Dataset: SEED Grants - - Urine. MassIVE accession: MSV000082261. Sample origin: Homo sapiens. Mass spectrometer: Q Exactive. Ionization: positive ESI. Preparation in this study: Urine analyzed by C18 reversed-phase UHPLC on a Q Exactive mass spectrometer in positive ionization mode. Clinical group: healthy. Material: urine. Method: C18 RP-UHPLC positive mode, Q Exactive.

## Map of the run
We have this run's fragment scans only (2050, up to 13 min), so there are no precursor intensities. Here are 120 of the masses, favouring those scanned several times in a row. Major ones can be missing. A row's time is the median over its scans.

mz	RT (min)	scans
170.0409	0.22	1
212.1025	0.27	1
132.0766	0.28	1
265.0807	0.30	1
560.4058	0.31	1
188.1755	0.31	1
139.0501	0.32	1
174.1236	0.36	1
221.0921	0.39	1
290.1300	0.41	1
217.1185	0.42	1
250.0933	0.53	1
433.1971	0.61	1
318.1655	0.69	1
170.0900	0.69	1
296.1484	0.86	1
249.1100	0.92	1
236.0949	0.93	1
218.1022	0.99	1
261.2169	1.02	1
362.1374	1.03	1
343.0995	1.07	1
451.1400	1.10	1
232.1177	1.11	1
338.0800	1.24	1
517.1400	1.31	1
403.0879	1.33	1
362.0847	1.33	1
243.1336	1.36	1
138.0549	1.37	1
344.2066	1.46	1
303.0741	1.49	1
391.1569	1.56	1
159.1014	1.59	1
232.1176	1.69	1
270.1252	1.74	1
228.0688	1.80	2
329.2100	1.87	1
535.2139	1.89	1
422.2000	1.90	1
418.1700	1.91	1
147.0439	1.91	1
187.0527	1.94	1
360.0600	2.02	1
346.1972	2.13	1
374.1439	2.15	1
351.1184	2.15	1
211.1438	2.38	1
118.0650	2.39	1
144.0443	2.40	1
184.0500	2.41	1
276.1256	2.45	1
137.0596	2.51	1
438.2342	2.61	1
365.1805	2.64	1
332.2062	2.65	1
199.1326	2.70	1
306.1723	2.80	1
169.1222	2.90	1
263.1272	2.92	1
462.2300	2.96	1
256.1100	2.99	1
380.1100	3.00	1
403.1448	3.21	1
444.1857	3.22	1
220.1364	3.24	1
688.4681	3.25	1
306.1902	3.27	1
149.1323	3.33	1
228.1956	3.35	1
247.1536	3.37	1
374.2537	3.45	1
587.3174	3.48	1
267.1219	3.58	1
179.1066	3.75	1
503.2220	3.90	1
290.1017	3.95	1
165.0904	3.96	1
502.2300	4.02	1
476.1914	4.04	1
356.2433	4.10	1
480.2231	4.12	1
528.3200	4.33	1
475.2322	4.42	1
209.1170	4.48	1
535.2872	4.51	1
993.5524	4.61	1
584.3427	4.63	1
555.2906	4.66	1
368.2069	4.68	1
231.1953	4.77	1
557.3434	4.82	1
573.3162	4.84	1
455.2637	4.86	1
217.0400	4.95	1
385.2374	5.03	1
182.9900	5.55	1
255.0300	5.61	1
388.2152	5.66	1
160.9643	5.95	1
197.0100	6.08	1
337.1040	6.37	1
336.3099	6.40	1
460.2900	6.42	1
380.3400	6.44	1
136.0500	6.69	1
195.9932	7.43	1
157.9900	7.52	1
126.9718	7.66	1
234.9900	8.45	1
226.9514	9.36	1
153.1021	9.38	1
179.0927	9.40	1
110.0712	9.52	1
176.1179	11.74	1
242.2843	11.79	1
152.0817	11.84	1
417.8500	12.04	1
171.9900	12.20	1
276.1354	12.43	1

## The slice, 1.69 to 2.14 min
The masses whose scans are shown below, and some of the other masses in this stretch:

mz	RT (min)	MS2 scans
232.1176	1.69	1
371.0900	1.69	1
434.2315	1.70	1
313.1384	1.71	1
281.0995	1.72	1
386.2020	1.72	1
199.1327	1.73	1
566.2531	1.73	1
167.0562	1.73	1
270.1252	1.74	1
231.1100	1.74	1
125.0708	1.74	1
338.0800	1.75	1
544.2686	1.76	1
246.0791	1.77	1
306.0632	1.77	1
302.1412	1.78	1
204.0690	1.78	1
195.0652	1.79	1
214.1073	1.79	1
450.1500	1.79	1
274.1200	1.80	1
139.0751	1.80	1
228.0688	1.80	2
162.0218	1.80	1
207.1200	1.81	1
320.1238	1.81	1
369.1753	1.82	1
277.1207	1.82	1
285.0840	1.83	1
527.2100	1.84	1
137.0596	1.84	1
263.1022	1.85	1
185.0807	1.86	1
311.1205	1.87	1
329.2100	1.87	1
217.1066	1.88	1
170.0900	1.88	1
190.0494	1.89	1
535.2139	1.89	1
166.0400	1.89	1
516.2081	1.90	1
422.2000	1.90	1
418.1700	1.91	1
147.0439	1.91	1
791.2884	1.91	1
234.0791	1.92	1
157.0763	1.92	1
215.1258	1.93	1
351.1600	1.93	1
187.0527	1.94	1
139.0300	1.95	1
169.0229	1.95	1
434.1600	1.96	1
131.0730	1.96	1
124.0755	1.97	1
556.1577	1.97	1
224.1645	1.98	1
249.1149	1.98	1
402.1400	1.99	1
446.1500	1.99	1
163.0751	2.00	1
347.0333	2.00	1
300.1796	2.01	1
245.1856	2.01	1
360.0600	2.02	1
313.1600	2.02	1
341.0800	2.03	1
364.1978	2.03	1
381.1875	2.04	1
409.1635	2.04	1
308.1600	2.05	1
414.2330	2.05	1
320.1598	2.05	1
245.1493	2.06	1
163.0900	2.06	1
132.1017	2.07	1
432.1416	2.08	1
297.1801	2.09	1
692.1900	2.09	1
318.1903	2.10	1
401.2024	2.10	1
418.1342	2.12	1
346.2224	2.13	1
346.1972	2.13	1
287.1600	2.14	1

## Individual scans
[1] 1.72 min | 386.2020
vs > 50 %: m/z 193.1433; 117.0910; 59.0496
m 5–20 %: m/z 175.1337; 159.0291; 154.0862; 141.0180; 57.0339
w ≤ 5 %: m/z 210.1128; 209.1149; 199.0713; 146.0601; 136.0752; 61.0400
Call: Fragment formulas: 193.1433 C9H21O4+, 154.0862 C8H12NO2+, 117.0910 C6H13O2+, 59.0496 C3H7O+. Ion C15H32NO10+, likely [M+NH4]+ of C15H28O10; structure open. Class: Organooxygen compounds.

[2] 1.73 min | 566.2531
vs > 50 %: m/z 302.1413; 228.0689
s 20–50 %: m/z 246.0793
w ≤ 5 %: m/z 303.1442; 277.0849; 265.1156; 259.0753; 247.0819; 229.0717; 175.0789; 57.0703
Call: Candidate ion formulas, none certain: C27H40N3O8S+, score 0.14.

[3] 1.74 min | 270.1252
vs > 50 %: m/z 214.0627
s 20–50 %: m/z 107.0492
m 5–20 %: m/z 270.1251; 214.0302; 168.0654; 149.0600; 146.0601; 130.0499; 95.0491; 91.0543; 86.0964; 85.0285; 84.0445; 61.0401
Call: Fragments: 214.0627 C10H13ClNO2+, 107.0492 C7H7O+, 86.0964 C5H12N+. Ion formula probably C14H21ClNO2+.

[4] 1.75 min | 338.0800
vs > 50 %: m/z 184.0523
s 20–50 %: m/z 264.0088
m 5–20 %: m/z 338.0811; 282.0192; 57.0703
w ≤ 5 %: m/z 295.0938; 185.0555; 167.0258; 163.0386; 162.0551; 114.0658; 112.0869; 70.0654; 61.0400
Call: Fragments: 282.0192 C9H13ClNO5S+, 264.0088 C9H11ClNO4S+, 184.0523 C9H11ClNO+, 57.0703 C4H9+. Ion C13H21ClNO5S+, likely [M+H]+ of C13H20ClNO5S; structure open. Class: Organic sulfuric acids and derivatives.

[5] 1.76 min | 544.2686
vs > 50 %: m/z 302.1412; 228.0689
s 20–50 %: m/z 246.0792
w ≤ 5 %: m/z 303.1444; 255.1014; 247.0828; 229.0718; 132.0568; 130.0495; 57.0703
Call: Candidate ion formulas, none certain: C25H42N3O8S+, score 0.23.

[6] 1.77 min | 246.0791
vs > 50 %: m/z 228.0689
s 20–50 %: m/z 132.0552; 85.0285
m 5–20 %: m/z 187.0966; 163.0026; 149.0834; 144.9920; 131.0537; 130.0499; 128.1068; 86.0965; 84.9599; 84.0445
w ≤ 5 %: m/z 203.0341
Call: Assigned ions: 228.0689 C10H14NO3S+, 130.0499 C5H8NO3+, 128.1068 C7H14NO+, 86.0965 C5H12N+, 85.0285 C4H5O2+, 84.0445 C4H6NO+. Ion formula probably C10H16NO4S+.
Possible structures for C10H15NO4S [M+H]+ (probability): 2-amino-1-(4-methylsulfonylphenyl)propane-1,3-diol, CS(=O)(=O)c1ccc(C(O)C(N)CO)cc1 15% | other 85%

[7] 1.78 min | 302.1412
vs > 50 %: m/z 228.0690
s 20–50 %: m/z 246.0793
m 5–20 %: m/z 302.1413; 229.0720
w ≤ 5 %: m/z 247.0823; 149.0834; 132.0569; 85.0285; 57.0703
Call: Assigned product ions: 246.0793 C10H16NO4S+, 228.0690 C10H14NO3S+. Likely Sulfonterol, CC(C)(C)NCC(O)c1ccc(O)c(CS(C)(=O)=O)c1 or a close isomer (C14H23NO4S, [M+H]+). Class: Benzene and substituted derivatives.
Possible structures for C14H23NO4S [M+H]+ (probability): Sulfonterol, CC(C)(C)NCC(O)c1ccc(O)c(CS(C)(=O)=O)c1 48% | CC(NC(C)(C)C)C(O)c1ccc(O)c(S(C)(=O)=O)c1 (in silico) 6% | other 46%

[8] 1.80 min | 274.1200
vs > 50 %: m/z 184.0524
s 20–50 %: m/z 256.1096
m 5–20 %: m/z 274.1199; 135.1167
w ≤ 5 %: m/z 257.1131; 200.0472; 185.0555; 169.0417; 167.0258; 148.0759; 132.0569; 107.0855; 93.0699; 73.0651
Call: Fragment formulas: 256.1096 C13H19ClNO2+, 184.0524 C9H11ClNO+, 135.1167 C10H15+. Ion C13H21ClNO3+, likely [M+H]+ of C13H20ClNO3; structure open. Class: Benzene and substituted derivatives.

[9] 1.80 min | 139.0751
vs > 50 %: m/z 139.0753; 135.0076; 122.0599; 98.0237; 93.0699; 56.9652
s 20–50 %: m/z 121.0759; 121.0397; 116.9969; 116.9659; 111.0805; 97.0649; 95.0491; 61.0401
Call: Assigned product ions: 111.0805 C7H11O+, 97.0649 C6H9O+, 95.0491 C6H7O+, 93.0699 C7H9+. The ion is C8H11O2+.

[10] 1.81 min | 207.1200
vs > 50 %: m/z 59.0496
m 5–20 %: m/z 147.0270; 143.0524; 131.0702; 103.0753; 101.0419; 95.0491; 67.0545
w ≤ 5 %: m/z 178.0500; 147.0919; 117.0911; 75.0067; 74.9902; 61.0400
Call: Small ions: 131.0702 C6H11O3+, 67.0545 C5H7+.

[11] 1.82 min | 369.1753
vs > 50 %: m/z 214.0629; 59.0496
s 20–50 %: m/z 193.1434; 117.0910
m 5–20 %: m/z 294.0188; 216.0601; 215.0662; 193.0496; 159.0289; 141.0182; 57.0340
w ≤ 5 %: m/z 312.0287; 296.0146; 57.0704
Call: Fragments: 193.1434 C9H21O4+, 117.0910 C6H13O2+, 59.0496 C3H7O+. Ion C15H29O10+, likely [M+H]+ of C15H28O10; structure open. Class: Organooxygen compounds.

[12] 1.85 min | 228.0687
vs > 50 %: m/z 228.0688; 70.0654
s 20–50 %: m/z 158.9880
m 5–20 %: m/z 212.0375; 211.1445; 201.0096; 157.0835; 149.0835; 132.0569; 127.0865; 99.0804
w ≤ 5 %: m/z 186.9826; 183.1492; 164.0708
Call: Candidate ion formulas, none certain: C10H14NO3S+, score 0.37. Small ions: 99.0804 C6H11O+, 70.0654 C4H8N+. Often a marker: 70.0654 (proline immonium); isomers are possible.

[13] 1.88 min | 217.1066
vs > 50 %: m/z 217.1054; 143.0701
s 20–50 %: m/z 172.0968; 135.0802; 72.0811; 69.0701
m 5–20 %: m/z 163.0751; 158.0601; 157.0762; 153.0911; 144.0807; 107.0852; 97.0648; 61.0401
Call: Mass differences fit 3 H2O to 163.0751, CH2O2 + H2O to 153.0911. Small ions: 172.0968 C8H14NO3+, 157.0762 C10H9N2+, 143.0701 C7H11O3+, 72.0811 C4H10N+, 69.0701 C5H9+.

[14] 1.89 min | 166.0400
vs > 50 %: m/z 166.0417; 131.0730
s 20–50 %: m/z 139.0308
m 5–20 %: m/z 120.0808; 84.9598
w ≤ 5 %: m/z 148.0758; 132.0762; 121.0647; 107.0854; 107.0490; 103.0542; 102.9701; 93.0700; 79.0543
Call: Assigned product ions: 139.0308 C8H8Cl+, 103.0542 C8H7+, 93.0700 C7H9+, 79.0543 C6H7+. Ion C9H9ClN+, likely [M+H]+ of C9H8ClN; structure open.

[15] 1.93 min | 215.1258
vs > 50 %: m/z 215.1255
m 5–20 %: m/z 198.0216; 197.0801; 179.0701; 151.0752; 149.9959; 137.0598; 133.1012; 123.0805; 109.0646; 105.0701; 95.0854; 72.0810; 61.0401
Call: Small ions: 95.0854 C7H11+, 72.0810 C4H10N+.

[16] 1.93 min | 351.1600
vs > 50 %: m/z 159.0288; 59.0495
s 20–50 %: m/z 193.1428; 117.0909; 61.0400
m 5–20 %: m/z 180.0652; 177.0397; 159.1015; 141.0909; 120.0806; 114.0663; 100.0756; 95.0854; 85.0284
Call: Small ions: 159.1015 C8H15O3+, 120.0806 C8H10N+, 117.0909 C6H13O2+, 85.0284 C4H5O2+, 59.0495 C3H7O+. Often a marker: 120.0806 (phenylalanine immonium); isomers are possible.

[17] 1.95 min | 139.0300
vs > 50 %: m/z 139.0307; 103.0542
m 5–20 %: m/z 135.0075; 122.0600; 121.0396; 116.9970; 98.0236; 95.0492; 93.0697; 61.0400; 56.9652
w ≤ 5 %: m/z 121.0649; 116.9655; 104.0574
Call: Ion formula probably C8H8Cl+. May be an in-source fragment.

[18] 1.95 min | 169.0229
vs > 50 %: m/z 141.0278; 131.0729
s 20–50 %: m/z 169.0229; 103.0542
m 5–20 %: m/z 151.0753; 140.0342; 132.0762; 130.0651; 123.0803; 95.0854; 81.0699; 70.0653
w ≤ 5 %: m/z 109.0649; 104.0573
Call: Mass differences fit CO to 141.0278.

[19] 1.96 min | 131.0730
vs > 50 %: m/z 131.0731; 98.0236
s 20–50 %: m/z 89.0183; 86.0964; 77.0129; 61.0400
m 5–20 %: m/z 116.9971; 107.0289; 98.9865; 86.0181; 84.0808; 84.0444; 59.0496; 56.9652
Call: Not annotated.

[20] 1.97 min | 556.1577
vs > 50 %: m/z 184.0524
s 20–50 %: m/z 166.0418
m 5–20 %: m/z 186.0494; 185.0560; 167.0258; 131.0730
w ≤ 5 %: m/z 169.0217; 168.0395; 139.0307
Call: C24H23FN7O8+ fits the precursor's mass; [M+H]+ of C24H22FN7O8. Structure not assigned.

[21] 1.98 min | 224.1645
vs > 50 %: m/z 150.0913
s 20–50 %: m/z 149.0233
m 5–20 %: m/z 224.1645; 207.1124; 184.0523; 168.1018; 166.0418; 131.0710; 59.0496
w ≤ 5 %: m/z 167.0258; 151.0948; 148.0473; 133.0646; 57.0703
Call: Ion C13H22NO2+, likely [M+H]+ of C13H21NO2; structure open. The call may need more than this one scan.
Possible structures for C13H21NO2 [M+H]+ (probability): 4-[2-(tert-butylamino)-1-hydroxyethyl]-2-methylphenol, Cc1cc(C(O)CNC(C)(C)C)ccc1O 32% | other 68%

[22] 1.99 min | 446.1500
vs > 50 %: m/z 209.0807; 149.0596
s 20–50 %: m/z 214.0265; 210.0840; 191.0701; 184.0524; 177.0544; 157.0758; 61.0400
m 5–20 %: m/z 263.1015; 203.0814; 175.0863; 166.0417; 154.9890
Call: Small ions: 157.0758 C10H9N2+.

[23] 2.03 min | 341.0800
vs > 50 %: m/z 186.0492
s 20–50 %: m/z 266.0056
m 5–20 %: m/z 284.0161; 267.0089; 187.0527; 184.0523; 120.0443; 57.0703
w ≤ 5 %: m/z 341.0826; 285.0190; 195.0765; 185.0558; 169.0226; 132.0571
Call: Candidate ion formulas, none certain: C14H17N2O6S+, score 0.55. If right, neutral C14H16N2O6S, [M+H]+. Under C14H17N2O6S+: fragment formulas: 120.0443 C7H6NO+, 57.0703 C4H9+.

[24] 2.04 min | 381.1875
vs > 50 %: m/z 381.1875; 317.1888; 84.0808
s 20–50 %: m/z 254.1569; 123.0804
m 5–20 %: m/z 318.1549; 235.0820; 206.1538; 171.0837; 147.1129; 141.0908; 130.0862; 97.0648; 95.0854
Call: Candidate ion formulas, none certain: C16H33N2O4S2+, score 0.60. If right, neutral C16H32N2O4S2, [M+H]+. Under C16H33N2O4S2+: fragment formulas: 317.1888 C15H29N2O3S+, 254.1569 C14H24NOS+, 84.0808 C5H10N+.

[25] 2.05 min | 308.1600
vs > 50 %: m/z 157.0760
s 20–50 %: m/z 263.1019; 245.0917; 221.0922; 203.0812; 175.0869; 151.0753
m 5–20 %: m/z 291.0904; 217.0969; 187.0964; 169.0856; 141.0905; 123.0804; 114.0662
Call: Candidate ion formulas, none certain: C15H22N3O4+, score 0.62. If right, neutral C15H21N3O4, [M+H]+. Under C15H22N3O4+: assigned product ions: 175.0869 C10H11N2O+, 157.0760 C10H9N2+. Mass differences fit C2H7N to 263.1019, C3H9NO2 to 217.0969.

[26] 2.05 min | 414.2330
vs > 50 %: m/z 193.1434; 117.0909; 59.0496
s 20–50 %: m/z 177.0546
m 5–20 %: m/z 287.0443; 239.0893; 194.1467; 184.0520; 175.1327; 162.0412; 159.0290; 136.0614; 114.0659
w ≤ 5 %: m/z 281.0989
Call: Candidate ion formulas, none certain: C17H36NO10+, score 0.63. If right, neutral C17H32O10, [M+NH4]+. Under C17H36NO10+: assigned product ions: 193.1434 C9H21O4+, 177.0546 C10H9O3+, 175.1327 C9H19O3+, 159.0290 C6H7O5+, 117.0909 C6H13O2+, 59.0496 C3H7O+.

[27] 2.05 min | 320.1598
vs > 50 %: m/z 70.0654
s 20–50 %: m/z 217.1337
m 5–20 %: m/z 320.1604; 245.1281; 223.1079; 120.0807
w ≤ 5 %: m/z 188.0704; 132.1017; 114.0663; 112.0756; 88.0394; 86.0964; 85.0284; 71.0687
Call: Likely Pro-Phe-Gly, O=C(O)CNC(=O)C(Cc1ccccc1)NC(=O)C1CCCN1 or a close isomer (C16H21N3O4, [M+H]+). Class: Polypeptides.

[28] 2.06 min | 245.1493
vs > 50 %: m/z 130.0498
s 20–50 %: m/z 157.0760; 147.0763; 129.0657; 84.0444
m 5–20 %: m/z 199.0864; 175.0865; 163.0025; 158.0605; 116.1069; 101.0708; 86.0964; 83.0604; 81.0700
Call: Fragments: 147.0763 C5H11N2O3+, 130.0498 C5H8NO3+. Tentatively isocaproylglutamine, CC(C)CCC(=O)NC(CCC(N)=O)C(=O)O (C11H20N2O4, [M+H]+). Class: Carboxylic acids and derivatives.
Possible structures for C11H20N2O4 [M+H]+ (probability): isocaproylglutamine, CC(C)CCC(=O)NC(CCC(N)=O)C(=O)O 62% | hexanoylglutamine, CCCCCC(=O)NC(CCC(N)=O)C(=O)O 17% | other 21%

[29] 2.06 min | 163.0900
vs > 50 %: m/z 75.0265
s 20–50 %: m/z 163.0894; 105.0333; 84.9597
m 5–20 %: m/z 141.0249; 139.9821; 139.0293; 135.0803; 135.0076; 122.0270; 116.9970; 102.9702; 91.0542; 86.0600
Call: Small ions: 86.0600 C4H8NO+.

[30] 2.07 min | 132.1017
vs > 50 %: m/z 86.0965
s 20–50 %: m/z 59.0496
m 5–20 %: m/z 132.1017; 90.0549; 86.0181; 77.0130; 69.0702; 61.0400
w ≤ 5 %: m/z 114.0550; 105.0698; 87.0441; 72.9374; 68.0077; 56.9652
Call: Assigned product ions: 90.0549 C3H8NO2+, 86.0965 C5H12N+, 69.0702 C5H9+, 59.0496 C3H7O+. Ion C6H14NO2+, likely [M+H]+ of C6H13NO2; structure open.

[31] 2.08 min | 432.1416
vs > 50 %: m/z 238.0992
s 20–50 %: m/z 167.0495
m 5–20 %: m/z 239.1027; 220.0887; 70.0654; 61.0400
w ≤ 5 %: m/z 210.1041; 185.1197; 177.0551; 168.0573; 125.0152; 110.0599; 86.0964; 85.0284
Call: Ion formula probably C19H27ClNO8+.

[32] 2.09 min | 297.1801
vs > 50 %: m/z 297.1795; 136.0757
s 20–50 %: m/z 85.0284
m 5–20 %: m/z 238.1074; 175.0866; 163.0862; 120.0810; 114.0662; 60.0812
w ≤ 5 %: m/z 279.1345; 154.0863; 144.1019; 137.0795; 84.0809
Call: Candidate ion formulas, none certain: C15H25N2O4+, score 0.14. Small ions: 136.0757 C8H10NO+, 120.0810 C8H10N+, 85.0284 C4H5O2+, 60.0812 C3H10N+. Often a marker: 136.0757 (tyrosine immonium), 85.0284 (the acylcarnitine marker); isomers are possible.

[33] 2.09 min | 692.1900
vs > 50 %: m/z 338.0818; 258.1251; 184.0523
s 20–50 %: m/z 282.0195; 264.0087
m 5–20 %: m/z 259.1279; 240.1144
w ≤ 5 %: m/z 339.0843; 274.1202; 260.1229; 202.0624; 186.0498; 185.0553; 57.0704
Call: Candidate ion formulas, none certain: C23H39N3O19P+, score 0.12.

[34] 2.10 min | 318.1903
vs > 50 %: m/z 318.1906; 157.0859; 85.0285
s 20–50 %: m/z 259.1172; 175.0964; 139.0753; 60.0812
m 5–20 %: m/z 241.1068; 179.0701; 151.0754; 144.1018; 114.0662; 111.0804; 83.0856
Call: Fragments: 175.0964 C8H15O4+, 157.0859 C8H13O3+, 139.0753 C8H11O2+, 85.0285 C4H5O2+. A weak lead: CAR 8:1;O2, C15H27NO6, [M+H]+.

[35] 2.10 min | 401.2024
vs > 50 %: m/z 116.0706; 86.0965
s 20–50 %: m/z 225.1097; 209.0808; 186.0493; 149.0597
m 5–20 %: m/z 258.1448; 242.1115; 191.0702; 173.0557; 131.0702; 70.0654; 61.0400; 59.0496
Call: Fragment formulas: 258.1448 C11H20N3O4+, 209.0808 C11H13O4+, 149.0597 C9H9O2+, 116.0706 C5H10NO2+, 86.0965 C5H12N+, 70.0654 C4H8N+. Ion C17H29N4O7+, likely [M+H]+ of C17H28N4O7; structure open.

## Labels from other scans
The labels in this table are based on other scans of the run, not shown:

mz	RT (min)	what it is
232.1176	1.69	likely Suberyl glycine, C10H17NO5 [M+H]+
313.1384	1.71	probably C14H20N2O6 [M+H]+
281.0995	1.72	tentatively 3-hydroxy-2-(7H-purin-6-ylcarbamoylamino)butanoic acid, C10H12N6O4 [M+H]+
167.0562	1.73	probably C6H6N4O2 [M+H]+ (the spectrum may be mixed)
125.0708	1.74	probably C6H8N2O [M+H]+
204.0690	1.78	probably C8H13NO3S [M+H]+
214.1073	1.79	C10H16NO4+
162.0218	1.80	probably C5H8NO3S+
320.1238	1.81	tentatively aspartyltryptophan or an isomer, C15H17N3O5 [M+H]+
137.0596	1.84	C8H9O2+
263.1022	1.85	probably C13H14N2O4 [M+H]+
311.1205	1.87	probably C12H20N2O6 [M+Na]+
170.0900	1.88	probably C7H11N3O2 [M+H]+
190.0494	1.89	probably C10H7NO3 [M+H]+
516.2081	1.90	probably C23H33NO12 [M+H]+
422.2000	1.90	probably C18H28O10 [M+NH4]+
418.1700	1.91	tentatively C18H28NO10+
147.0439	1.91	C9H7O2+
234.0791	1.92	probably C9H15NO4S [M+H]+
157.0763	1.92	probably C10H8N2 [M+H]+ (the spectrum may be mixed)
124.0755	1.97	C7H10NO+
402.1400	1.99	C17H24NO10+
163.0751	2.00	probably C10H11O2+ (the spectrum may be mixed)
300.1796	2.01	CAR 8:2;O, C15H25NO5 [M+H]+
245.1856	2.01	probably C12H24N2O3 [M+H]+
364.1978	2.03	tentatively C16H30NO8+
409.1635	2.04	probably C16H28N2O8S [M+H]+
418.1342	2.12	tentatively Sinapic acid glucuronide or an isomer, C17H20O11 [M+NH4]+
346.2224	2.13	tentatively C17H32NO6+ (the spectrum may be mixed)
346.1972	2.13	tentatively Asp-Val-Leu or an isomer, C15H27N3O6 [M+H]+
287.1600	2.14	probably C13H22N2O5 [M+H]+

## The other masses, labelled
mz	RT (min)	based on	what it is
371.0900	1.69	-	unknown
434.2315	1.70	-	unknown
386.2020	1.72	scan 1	probably C15H28O10 [M+NH4]+
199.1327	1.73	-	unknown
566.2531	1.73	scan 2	unknown
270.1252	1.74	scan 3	tentatively C14H21ClNO2+
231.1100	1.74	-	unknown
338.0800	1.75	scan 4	probably C13H20ClNO5S [M+H]+
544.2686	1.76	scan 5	unknown
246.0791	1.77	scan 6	tentatively C10H16NO4S+
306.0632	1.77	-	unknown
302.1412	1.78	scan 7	likely Sulfonterol or an isomer, C14H23NO4S [M+H]+
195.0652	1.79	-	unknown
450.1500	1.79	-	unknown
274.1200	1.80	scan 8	probably C13H20ClNO3 [M+H]+
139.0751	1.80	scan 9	probably C8H11O2+
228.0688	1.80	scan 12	unknown
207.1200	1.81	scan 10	unknown
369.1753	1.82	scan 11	probably C15H28O10 [M+H]+
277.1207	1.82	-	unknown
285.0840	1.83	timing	probably [M+Na]+ of the molecule that gives 263.1022 (C13H14N2O4)
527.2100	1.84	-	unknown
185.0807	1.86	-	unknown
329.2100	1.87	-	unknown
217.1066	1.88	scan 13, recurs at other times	unknown (perhaps background, or a peak's tail)
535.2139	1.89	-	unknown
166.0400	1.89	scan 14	probably C9H8ClN [M+H]+
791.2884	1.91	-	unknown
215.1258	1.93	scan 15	unknown
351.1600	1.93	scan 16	unknown
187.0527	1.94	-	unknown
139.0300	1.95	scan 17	tentatively C8H8Cl+
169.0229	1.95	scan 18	unknown
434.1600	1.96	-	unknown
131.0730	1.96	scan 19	unknown
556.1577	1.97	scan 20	probably C24H22FN7O8 [M+H]+
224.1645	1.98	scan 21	probably C13H21NO2 [M+H]+
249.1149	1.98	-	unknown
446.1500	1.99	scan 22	unknown
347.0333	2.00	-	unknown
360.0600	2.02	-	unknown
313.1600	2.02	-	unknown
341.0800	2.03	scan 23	unknown
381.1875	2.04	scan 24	unknown
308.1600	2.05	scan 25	unknown
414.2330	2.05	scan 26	unknown
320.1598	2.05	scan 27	likely Pro-Phe-Gly or an isomer, C16H21N3O4 [M+H]+
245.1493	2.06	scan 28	tentatively isocaproylglutamine, C11H20N2O4 [M+H]+
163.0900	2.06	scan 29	unknown
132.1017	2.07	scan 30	probably C6H13NO2 [M+H]+
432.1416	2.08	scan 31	tentatively C19H27ClNO8+
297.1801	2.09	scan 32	unknown
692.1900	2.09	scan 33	unknown
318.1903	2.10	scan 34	tentatively CAR 8:1;O2, C15H27NO6 [M+H]+
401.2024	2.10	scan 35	probably C17H28N4O7 [M+H]+

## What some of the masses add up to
- At 1.85 min, 2 masses probably come from one molecule, C13H14N2O4: 263.1022 [M+H]+ and 285.0840 [M+Na]+.